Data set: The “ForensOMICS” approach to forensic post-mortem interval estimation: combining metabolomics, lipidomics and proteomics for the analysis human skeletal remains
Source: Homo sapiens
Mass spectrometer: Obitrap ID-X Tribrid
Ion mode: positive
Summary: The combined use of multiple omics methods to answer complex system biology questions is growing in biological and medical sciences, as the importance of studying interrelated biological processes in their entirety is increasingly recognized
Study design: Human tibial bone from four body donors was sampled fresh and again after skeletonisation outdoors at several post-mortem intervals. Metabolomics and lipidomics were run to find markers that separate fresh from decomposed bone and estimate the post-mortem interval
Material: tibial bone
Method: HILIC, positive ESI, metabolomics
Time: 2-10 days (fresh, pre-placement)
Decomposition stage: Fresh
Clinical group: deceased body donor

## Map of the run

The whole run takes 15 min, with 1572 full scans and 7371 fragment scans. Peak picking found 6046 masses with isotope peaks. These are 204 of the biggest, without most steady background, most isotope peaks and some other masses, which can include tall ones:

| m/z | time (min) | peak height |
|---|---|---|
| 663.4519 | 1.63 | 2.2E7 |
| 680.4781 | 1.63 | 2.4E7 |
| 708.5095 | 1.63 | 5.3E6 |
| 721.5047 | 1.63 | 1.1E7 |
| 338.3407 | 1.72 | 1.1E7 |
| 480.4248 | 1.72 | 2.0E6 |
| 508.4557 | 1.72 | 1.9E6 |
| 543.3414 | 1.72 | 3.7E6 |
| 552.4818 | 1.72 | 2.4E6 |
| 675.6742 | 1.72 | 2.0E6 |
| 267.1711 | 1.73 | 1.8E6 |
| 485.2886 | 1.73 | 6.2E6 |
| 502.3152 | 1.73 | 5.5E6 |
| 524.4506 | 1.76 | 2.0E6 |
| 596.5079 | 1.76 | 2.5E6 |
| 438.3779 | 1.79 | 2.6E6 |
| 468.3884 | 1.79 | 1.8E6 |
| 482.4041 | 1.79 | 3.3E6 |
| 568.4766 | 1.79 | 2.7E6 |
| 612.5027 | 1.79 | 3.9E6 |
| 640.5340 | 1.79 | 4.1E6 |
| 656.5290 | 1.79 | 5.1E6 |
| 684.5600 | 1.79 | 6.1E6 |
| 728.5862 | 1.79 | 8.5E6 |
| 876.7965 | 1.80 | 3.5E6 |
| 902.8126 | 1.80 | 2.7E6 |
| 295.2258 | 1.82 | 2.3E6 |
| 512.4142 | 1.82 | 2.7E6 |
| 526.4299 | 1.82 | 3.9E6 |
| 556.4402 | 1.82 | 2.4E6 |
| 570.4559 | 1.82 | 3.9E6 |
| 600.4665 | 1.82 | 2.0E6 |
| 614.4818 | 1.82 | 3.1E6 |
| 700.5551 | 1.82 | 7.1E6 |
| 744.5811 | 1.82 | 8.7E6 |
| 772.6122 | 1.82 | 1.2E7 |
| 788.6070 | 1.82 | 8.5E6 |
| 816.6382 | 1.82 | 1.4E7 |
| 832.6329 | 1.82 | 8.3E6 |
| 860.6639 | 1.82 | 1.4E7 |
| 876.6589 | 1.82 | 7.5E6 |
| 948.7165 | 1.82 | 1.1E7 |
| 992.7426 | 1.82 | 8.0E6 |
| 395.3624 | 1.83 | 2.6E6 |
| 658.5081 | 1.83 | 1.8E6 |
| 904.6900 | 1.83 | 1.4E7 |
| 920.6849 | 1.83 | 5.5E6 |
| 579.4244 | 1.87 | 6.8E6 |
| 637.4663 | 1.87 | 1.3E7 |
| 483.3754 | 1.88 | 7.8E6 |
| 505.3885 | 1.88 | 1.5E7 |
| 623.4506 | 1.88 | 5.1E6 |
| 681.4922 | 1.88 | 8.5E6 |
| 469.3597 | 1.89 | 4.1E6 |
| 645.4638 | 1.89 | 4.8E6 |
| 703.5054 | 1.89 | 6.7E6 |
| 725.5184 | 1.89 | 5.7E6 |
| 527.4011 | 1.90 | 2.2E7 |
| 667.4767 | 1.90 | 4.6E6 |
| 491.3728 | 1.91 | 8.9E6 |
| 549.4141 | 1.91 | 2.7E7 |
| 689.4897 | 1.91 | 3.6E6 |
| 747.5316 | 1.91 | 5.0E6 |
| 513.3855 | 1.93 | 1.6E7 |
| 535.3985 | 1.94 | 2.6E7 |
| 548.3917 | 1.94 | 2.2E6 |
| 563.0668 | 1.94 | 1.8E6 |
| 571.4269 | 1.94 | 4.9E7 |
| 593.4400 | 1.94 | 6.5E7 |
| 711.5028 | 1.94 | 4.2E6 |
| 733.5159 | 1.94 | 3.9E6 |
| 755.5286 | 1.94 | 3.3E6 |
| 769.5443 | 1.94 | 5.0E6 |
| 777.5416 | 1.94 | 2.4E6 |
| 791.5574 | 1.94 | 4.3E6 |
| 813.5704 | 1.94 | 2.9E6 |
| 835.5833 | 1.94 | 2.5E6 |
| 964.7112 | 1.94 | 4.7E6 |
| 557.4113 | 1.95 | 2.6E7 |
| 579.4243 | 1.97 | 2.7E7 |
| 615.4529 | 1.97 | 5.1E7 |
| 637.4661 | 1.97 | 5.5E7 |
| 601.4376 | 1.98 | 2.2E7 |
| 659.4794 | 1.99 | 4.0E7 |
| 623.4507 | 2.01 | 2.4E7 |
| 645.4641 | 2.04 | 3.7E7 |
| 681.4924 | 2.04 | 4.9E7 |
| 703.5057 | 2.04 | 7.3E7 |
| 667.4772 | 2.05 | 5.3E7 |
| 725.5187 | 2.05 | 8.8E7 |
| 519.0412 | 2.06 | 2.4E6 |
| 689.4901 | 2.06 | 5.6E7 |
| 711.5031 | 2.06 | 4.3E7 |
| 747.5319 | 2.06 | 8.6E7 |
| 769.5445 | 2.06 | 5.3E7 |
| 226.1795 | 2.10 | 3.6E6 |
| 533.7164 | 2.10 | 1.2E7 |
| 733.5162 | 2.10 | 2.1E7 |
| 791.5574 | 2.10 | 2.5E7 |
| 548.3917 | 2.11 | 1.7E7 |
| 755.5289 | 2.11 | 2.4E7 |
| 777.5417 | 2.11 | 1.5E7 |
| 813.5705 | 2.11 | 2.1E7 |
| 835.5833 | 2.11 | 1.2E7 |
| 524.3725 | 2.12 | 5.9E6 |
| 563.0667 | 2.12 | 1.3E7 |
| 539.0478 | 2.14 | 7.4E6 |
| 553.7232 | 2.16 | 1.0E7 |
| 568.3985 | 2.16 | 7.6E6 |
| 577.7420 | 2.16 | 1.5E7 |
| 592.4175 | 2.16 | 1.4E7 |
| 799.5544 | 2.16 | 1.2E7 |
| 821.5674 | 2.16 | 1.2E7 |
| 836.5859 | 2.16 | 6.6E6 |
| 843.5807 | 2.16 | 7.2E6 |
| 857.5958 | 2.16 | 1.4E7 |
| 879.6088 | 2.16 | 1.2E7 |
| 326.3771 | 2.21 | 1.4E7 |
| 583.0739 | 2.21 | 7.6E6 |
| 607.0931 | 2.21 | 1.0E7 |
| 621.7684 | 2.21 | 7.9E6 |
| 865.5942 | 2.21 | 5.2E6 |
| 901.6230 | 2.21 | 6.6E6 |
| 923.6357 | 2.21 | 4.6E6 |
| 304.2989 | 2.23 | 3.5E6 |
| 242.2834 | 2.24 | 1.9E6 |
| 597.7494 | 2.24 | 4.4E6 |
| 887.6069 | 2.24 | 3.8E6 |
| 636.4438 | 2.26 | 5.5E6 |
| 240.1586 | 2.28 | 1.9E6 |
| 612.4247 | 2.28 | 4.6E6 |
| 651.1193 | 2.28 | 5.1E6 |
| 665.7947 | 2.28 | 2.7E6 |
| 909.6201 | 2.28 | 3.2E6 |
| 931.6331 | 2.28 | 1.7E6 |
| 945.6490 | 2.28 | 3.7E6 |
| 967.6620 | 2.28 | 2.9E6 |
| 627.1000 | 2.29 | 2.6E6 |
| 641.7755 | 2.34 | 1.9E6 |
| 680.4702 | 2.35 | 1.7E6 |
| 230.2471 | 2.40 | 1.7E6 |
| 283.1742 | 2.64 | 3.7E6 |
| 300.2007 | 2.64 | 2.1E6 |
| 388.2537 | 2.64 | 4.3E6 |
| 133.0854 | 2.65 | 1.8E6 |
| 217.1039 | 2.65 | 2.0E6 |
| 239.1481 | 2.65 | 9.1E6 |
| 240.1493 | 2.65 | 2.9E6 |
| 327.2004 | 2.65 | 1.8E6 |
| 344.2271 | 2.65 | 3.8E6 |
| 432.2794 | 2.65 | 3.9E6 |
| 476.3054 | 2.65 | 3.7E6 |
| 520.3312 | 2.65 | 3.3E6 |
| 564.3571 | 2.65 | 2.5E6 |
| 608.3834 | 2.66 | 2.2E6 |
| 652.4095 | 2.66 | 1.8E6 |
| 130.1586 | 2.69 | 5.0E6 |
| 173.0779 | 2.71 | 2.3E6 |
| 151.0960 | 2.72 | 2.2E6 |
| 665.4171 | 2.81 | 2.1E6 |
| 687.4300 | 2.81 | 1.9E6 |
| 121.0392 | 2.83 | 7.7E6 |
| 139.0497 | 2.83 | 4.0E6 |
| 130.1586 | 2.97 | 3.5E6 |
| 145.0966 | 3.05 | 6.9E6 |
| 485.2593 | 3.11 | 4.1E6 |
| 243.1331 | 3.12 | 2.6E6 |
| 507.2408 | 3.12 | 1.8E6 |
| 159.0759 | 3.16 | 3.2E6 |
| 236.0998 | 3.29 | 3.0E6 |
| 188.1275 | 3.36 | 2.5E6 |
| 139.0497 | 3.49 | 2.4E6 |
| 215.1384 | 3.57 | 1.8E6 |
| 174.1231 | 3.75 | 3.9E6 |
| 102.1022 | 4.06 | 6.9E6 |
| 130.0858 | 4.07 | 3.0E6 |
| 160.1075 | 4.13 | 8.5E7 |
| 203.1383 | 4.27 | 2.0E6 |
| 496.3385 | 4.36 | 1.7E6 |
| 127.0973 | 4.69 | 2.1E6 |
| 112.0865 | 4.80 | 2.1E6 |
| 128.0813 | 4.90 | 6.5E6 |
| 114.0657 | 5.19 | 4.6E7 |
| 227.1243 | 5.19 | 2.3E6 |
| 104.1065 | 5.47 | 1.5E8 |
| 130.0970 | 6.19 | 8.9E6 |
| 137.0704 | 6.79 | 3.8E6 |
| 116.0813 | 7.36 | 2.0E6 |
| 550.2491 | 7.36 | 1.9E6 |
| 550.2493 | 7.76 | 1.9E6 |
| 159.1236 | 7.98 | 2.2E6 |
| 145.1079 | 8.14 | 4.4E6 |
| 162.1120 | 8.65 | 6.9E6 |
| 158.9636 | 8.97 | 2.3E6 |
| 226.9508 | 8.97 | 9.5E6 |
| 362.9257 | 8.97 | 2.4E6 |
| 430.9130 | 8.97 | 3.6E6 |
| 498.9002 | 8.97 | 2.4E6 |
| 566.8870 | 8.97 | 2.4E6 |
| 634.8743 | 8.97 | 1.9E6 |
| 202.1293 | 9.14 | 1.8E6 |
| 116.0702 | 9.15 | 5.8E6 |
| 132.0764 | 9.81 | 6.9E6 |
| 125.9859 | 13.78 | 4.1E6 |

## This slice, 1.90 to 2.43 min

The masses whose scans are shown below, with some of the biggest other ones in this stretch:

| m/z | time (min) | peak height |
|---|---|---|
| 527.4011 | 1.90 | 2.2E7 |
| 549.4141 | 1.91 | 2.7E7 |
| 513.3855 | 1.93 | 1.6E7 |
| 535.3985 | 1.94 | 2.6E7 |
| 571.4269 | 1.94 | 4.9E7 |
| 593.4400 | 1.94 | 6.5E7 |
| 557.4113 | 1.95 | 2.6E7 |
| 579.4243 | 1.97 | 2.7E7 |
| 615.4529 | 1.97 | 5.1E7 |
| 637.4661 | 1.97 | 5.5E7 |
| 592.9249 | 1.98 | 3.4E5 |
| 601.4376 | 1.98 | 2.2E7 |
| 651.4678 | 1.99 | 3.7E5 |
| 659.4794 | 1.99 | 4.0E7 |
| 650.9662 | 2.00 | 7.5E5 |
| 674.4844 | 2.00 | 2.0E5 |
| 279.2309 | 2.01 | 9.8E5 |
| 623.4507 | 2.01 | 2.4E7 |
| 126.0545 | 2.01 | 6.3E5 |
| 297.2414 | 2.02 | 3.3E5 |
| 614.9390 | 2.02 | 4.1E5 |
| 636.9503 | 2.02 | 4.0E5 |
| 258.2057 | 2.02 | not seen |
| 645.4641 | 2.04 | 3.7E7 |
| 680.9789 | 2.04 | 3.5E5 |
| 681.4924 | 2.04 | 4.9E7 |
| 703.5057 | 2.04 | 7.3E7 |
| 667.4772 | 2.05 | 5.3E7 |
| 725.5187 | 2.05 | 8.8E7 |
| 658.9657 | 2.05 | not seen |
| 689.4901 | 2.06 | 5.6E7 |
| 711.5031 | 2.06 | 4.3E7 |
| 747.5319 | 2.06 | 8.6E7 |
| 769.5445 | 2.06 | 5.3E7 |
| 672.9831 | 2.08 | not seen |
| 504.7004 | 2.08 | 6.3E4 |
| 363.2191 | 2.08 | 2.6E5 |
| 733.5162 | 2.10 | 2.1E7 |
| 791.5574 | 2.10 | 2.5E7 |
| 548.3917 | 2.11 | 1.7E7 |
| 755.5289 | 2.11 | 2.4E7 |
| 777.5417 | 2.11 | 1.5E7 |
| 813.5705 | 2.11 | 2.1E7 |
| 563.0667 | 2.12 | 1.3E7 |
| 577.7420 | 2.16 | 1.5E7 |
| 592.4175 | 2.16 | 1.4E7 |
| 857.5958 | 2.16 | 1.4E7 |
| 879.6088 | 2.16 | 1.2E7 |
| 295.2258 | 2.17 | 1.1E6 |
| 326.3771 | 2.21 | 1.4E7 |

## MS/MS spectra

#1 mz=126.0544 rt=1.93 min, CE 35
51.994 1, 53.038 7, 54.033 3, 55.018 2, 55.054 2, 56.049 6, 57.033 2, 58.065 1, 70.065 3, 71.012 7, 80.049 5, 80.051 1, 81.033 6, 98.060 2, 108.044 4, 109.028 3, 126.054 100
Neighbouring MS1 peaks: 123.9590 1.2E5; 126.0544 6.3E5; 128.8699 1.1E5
C6H8NO2+; most likely C6H7NO2 as [M+H]+. No structure assigned.
Possible structures for C6H7NO2 [M+H]+ (probability):
  2-methyl-4H-1,4-oxazepin-5-one, CC1=CNC(=O)C=CO1: 0.06
  Cc1occc(=O)c1N (in silico): 0.04
  Cc1c(N)occc1=O (in silico): 0.03
  something else: 0.87
Peaks:
  51.994: C3O+•
  53.038: C4H5+ loss of C2H3NO2
  54.033: C3H4N+ loss of C3H4O2
  55.018: C3H3O+ loss of C3H5NO
  55.054: C4H7+ loss of C2HNO2
  56.049: C3H6N+ loss of C3H2O2
  57.033: C3H5O+ loss of C3H3NO
  70.065: C4H8N+ loss of C2O2
  71.012: C3H3O2+ loss of C3H5N
  80.049: C5H6N+ loss of CH2O2
  81.033: C5H5O+ loss of CH3NO
  98.060: C5H8NO+ loss of CO
  108.044: C6H6NO+ loss of H2O
  109.028: C6H5O2+ loss of NH3
  126.054: C6H8NO2+ (precursor)

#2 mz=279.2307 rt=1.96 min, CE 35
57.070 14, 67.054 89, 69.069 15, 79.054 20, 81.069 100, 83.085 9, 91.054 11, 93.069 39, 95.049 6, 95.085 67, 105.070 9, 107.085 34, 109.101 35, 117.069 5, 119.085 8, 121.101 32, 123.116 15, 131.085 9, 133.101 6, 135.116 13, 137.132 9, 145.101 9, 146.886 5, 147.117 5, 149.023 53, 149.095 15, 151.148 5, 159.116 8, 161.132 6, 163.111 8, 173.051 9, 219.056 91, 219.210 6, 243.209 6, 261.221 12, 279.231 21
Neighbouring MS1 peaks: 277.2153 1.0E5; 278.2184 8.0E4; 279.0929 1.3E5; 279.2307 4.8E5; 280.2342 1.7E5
The ion is C18H31O2+.
Peaks:
  57.070: C4H9+
  67.054: C5H7+
  69.069: C5H9+
  79.054: C6H7+
  81.069: C6H9+
  83.085: C6H11+
  91.054: C7H7+
  93.069: C7H9+
  95.049: C6H7O+
  95.085: C7H11+
  105.070: C8H9+
  107.085: C8H11+
  109.101: C8H13+
  117.069: C9H9+
  119.085: C9H11+
  121.101: C9H13+
  123.116: C9H15+
  131.085: C10H11+
  133.101: C10H13+
  135.116: C10H15+
  137.132: C10H17+
  145.101: C11H13+
  147.117: C11H15+
  149.095: C10H13O+
  151.148: C11H19+
  161.132: C12H17+
  163.111: C11H15O+
  219.210: C16H27+ loss of C2H4O2
  243.209: C18H27+ loss of 2 H2O
  279.231: C18H31O2+ (precursor)

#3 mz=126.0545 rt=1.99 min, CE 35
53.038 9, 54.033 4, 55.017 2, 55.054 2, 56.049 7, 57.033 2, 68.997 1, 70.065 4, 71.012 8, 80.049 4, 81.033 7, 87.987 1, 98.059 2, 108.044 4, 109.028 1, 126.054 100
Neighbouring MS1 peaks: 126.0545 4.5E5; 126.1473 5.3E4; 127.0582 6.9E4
C6H8NO2+; most likely C6H7NO2 as [M+H]+. No structure assigned.
Possible structures for C6H7NO2 [M+H]+ (probability):
  2-methyl-4H-1,4-oxazepin-5-one, CC1=CNC(=O)C=CO1: 0.06
  Cc1occc(=O)c1N (in silico): 0.04
  Cc1c(N)occc1=O (in silico): 0.03
  something else: 0.87
Peaks:
  53.038: C4H5+ loss of C2H3NO2
  54.033: C3H4N+ loss of C3H4O2
  55.017: C3H3O+ loss of C3H5NO
  55.054: C4H7+ loss of C2HNO2
  56.049: C3H6N+ loss of C3H2O2
  57.033: C3H5O+ loss of C3H3NO
  68.997: C3HO2+ loss of C3H7N
  70.065: C4H8N+ loss of C2O2
  71.012: C3H3O2+ loss of C3H5N
  80.049: C5H6N+ loss of CH2O2
  81.033: C5H5O+ loss of CH3NO
  98.059: C5H8NO+ loss of CO
  108.044: C6H6NO+ loss of H2O
  109.028: C6H5O2+ loss of NH3
  126.054: C6H8NO2+ (precursor)

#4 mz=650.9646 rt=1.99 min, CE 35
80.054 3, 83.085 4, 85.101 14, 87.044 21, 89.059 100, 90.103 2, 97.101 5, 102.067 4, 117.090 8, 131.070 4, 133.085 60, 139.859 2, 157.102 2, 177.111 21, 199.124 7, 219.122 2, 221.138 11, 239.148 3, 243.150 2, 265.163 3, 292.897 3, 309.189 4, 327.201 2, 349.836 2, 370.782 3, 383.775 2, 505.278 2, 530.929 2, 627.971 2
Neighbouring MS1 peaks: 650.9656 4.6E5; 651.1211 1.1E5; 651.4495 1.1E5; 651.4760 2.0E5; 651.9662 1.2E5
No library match. No formula scored well.

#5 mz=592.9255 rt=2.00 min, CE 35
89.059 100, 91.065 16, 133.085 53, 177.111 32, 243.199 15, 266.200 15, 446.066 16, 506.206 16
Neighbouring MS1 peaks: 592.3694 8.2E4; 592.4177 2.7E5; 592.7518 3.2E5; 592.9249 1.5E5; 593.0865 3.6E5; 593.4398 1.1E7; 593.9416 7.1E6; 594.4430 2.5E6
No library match. No formula scored well. The spectrum may be mixed.

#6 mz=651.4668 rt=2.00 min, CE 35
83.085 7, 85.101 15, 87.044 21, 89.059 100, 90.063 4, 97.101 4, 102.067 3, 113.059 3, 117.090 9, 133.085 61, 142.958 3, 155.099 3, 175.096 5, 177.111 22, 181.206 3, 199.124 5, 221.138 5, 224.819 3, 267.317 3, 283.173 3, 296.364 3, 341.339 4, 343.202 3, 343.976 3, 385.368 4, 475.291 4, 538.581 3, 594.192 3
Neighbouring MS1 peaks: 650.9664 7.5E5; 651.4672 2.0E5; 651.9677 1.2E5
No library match. Ranked ion formulas (unconfirmed): C35H63N4O7+, score 0.09. The spectrum may be mixed.

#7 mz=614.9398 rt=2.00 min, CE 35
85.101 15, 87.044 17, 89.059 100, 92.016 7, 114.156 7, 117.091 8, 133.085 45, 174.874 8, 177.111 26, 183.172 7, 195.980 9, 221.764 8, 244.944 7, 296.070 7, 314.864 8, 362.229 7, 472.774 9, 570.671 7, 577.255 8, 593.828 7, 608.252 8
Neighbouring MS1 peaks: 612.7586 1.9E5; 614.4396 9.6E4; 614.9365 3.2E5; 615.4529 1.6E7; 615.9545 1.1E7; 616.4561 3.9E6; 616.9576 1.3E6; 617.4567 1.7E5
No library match. No formula scored well. The spectrum may be mixed.

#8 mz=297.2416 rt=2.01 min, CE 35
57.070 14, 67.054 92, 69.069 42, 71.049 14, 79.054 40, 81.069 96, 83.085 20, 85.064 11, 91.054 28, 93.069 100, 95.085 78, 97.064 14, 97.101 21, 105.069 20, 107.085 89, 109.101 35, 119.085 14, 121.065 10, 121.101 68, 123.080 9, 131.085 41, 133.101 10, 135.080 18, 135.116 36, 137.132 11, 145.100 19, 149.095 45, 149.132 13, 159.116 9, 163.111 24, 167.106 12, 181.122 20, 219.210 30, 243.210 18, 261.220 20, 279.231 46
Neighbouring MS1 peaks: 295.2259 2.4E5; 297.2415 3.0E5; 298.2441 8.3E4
Tentatively the lipid FA 18:2;O (C18H32O3, [M+H]+).
Peaks:
  57.070: C4H9+
  67.054: C5H7+
  69.069: C5H9+
  71.049: C4H7O+
  79.054: C6H7+
  81.069: C6H9+
  83.085: C6H11+
  85.064: C5H9O+
  91.054: C7H7+
  93.069: C7H9+
  95.085: C7H11+
  97.064: C6H9O+
  97.101: C7H13+
  105.069: C8H9+
  107.085: C8H11+
  109.101: C8H13+
  119.085: C9H11+
  121.065: C8H9O+
  121.101: C9H13+
  123.080: C8H11O+
  131.085: C10H11+
  133.101: C10H13+
  135.080: C9H11O+
  135.116: C10H15+
  137.132: C10H17+
  145.100: C11H13+
  149.095: C10H13O+
  149.132: C11H17+
  159.116: C12H15+
  163.111: C11H15O+
  167.106: C10H15O2+
  181.122: C11H17O2+
  219.210: C16H27+ loss of C2H6O3
  243.210: C18H27+ loss of 3 H2O
  261.220: C18H29O+ loss of 2 H2O
  279.231: C18H31O2+ loss of H2O

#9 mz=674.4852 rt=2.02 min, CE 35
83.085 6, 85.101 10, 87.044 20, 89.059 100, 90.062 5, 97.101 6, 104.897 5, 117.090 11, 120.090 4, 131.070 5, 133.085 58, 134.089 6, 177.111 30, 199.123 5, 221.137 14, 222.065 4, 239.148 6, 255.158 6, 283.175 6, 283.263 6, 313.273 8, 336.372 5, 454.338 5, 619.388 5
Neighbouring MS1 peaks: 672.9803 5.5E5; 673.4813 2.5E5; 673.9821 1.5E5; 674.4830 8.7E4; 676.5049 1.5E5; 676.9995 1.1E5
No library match. No formula scored well. The spectrum may be mixed.

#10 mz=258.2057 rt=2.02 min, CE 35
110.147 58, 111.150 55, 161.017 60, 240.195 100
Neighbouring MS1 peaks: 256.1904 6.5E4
The ion is C14H28NO3+. Much of the strong signal is not assigned to this ion.

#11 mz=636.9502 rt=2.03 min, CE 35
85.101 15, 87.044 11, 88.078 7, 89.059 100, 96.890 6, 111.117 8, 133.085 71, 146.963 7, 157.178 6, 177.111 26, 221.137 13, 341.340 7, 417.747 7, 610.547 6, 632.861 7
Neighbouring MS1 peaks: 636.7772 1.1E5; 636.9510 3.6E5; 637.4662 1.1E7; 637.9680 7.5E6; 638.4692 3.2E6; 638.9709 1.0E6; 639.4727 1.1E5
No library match. No formula scored well. The spectrum may be mixed.

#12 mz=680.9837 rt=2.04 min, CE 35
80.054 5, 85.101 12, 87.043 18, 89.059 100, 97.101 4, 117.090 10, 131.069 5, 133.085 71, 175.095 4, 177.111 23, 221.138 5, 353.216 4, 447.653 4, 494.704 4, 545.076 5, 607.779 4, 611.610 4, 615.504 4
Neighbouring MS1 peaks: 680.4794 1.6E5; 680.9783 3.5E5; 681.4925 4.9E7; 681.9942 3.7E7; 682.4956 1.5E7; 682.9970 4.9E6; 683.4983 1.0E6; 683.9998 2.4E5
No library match. No formula scored well. The spectrum may be mixed.

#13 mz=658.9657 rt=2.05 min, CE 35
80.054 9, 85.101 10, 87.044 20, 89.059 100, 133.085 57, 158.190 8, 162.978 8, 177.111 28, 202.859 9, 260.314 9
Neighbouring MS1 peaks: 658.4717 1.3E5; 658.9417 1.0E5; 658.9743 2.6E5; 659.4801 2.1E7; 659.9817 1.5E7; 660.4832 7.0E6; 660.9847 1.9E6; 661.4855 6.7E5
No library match. Ranked ion formulas (unconfirmed): C19H17O22P2+, score 0.24; C21H17KO20P+, score 0.08.

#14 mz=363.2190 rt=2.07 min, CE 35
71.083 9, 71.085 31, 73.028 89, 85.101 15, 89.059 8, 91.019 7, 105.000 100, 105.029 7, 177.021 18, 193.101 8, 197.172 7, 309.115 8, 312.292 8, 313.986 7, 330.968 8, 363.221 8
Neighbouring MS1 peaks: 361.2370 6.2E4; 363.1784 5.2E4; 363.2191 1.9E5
Ion formula probably C18H35O5S+. A better scan would help confirm this.
Possible structures for C18H34O5S [M+H]+ (probability):
  CCCCCCCCCCCCOC(=O)CCS(=O)CCC(=O)O (in silico): 0.12
  something else: 0.88
Peaks:
  71.085: C5H11+
  73.028: C3H5O2+
  85.101: C6H13+
  105.000: C3H5O2S+
  177.021: C6H9O4S+
  363.221: C18H35O5S+ (precursor)

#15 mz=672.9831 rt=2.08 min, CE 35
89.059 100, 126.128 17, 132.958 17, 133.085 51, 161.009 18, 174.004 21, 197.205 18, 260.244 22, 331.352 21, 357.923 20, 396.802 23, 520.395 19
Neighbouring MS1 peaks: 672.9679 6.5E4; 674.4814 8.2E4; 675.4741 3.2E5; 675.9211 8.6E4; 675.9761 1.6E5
Reads as multiply charged ion. Another ion of the same compound would help confirm this.

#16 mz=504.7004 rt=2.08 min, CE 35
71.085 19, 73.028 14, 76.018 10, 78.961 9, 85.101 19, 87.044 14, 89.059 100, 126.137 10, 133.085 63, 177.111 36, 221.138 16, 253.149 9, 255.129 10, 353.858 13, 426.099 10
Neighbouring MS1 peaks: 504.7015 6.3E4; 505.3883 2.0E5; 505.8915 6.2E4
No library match. No formula scored well.

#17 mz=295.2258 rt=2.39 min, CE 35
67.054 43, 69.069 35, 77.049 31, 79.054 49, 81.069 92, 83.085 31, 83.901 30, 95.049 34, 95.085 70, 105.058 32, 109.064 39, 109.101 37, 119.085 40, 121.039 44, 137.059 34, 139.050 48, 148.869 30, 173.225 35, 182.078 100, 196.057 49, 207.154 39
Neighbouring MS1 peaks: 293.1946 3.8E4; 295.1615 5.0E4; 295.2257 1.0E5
The ion is C18H31O3+.
Peaks:
  67.054: C5H7+
  69.069: C5H9+
  79.054: C6H7+
  81.069: C6H9+
  83.085: C6H11+
  95.049: C6H7O+
  95.085: C7H11+
  109.064: C7H9O+
  109.101: C8H13+
  119.085: C9H11+
  137.059: C8H9O2+

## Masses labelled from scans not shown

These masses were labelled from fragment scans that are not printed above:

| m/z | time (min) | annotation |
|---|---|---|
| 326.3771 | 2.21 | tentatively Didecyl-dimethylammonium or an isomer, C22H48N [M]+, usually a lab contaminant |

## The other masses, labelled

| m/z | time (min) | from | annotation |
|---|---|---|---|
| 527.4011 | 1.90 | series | probably an ethoxylated polymer, in a series with steps of C2H4O |
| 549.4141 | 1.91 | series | probably an ethoxylated polymer, in a series with steps of C2H4O |
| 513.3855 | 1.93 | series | probably an ethoxylated polymer, in a series with steps of C2H4O |
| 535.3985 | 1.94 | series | probably an ethoxylated polymer, in a series with steps of C2H4O |
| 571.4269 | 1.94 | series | probably an ethoxylated polymer, in a series with steps of C2H4O |
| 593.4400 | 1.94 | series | probably an ethoxylated polymer, in a series with steps of C2H4O |
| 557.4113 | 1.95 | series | probably an ethoxylated polymer, in a series with steps of C2H4O |
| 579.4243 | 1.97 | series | probably an ethoxylated polymer, in a series with steps of C2H4O |
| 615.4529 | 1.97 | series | probably an ethoxylated polymer, in a series with steps of C2H4O |
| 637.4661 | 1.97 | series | probably an ethoxylated polymer, in a series with steps of C2H4O |
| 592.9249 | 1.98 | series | probably an ethoxylated polymer, in a series with steps of C2H4O |
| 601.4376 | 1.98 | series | probably an ethoxylated polymer, in a series with steps of C2H4O |
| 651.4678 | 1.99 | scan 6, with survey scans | probably an isotope peak of 650.9662 |
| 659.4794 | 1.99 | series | probably an ethoxylated polymer, in a series with steps of C2H4O |
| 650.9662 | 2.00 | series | probably an ethoxylated polymer, in a series with steps of C2H4O |
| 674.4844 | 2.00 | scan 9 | unassigned |
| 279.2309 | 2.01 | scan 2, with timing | probably [M+H-H2O]+ of the molecule that gives 297.2414 (tentatively FA 18:2;O) |
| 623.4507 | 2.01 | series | probably an ethoxylated polymer, in a series with steps of C2H4O |
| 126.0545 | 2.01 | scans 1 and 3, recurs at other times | probably C6H7NO2 [M+H]+ (perhaps background, or a peak's tail) |
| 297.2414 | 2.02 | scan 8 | tentatively FA 18:2;O, C18H32O3 [M+H]+ |
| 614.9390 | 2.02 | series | probably an ethoxylated polymer, in a series with steps of C2H4O |
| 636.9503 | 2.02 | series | probably an ethoxylated polymer, in a series with steps of C2H4O |
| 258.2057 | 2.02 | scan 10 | probably C14H28NO3+ (the spectrum may be mixed) (not in the survey scan, so doubtful) |
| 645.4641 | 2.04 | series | probably an ethoxylated polymer, in a series with steps of C2H4O |
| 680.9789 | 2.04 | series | probably an ethoxylated polymer, in a series with steps of C2H4O |
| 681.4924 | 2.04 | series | probably an ethoxylated polymer, in a series with steps of C2H4O |
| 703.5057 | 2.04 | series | probably an ethoxylated polymer, in a series with steps of C2H4O |
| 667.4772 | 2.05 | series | probably an ethoxylated polymer, in a series with steps of C2H4O |
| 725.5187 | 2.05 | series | probably an ethoxylated polymer, in a series with steps of C2H4O |
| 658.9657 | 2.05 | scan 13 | unassigned |
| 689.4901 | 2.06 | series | probably an ethoxylated polymer, in a series with steps of C2H4O |
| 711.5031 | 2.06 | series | probably an ethoxylated polymer, in a series with steps of C2H4O |
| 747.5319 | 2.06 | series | probably an ethoxylated polymer, in a series with steps of C2H4O |
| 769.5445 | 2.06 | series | probably an ethoxylated polymer, in a series with steps of C2H4O |
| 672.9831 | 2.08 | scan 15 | probably a multiply charged ion (not in the survey scan, so doubtful) |
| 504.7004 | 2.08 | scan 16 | unassigned |
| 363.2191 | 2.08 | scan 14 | tentatively C18H35O5S+ |
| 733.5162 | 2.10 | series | probably an ethoxylated polymer, in a series with steps of C2H4O |
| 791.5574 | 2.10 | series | probably an ethoxylated polymer, in a series with steps of C2H4O |
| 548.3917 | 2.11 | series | probably an ethoxylated polymer, in a series with steps of C2H4O |
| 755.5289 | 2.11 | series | probably an ethoxylated polymer, in a series with steps of C2H4O |
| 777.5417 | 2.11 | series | probably an ethoxylated polymer, in a series with steps of C2H4O |
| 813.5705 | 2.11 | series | probably an ethoxylated polymer, in a series with steps of C2H4O |
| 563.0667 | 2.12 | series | probably an ethoxylated polymer, in a series with steps of C2H4O |
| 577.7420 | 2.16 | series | probably an ethoxylated polymer, in a series with steps of C2H4O |
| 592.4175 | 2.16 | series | probably an ethoxylated polymer, in a series with steps of C2H4O |
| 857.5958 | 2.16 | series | probably an ethoxylated polymer, in a series with steps of C2H4O |
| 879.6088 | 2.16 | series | probably an ethoxylated polymer, in a series with steps of C2H4O |
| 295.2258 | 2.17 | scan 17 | C18H31O3+ |

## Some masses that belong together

- At 2.02 min, 2 masses probably come from one molecule, tentatively FA 18:2;O (C18H32O3): 297.2414 [M+H]+ and 279.2309 [M+H-H2O]+.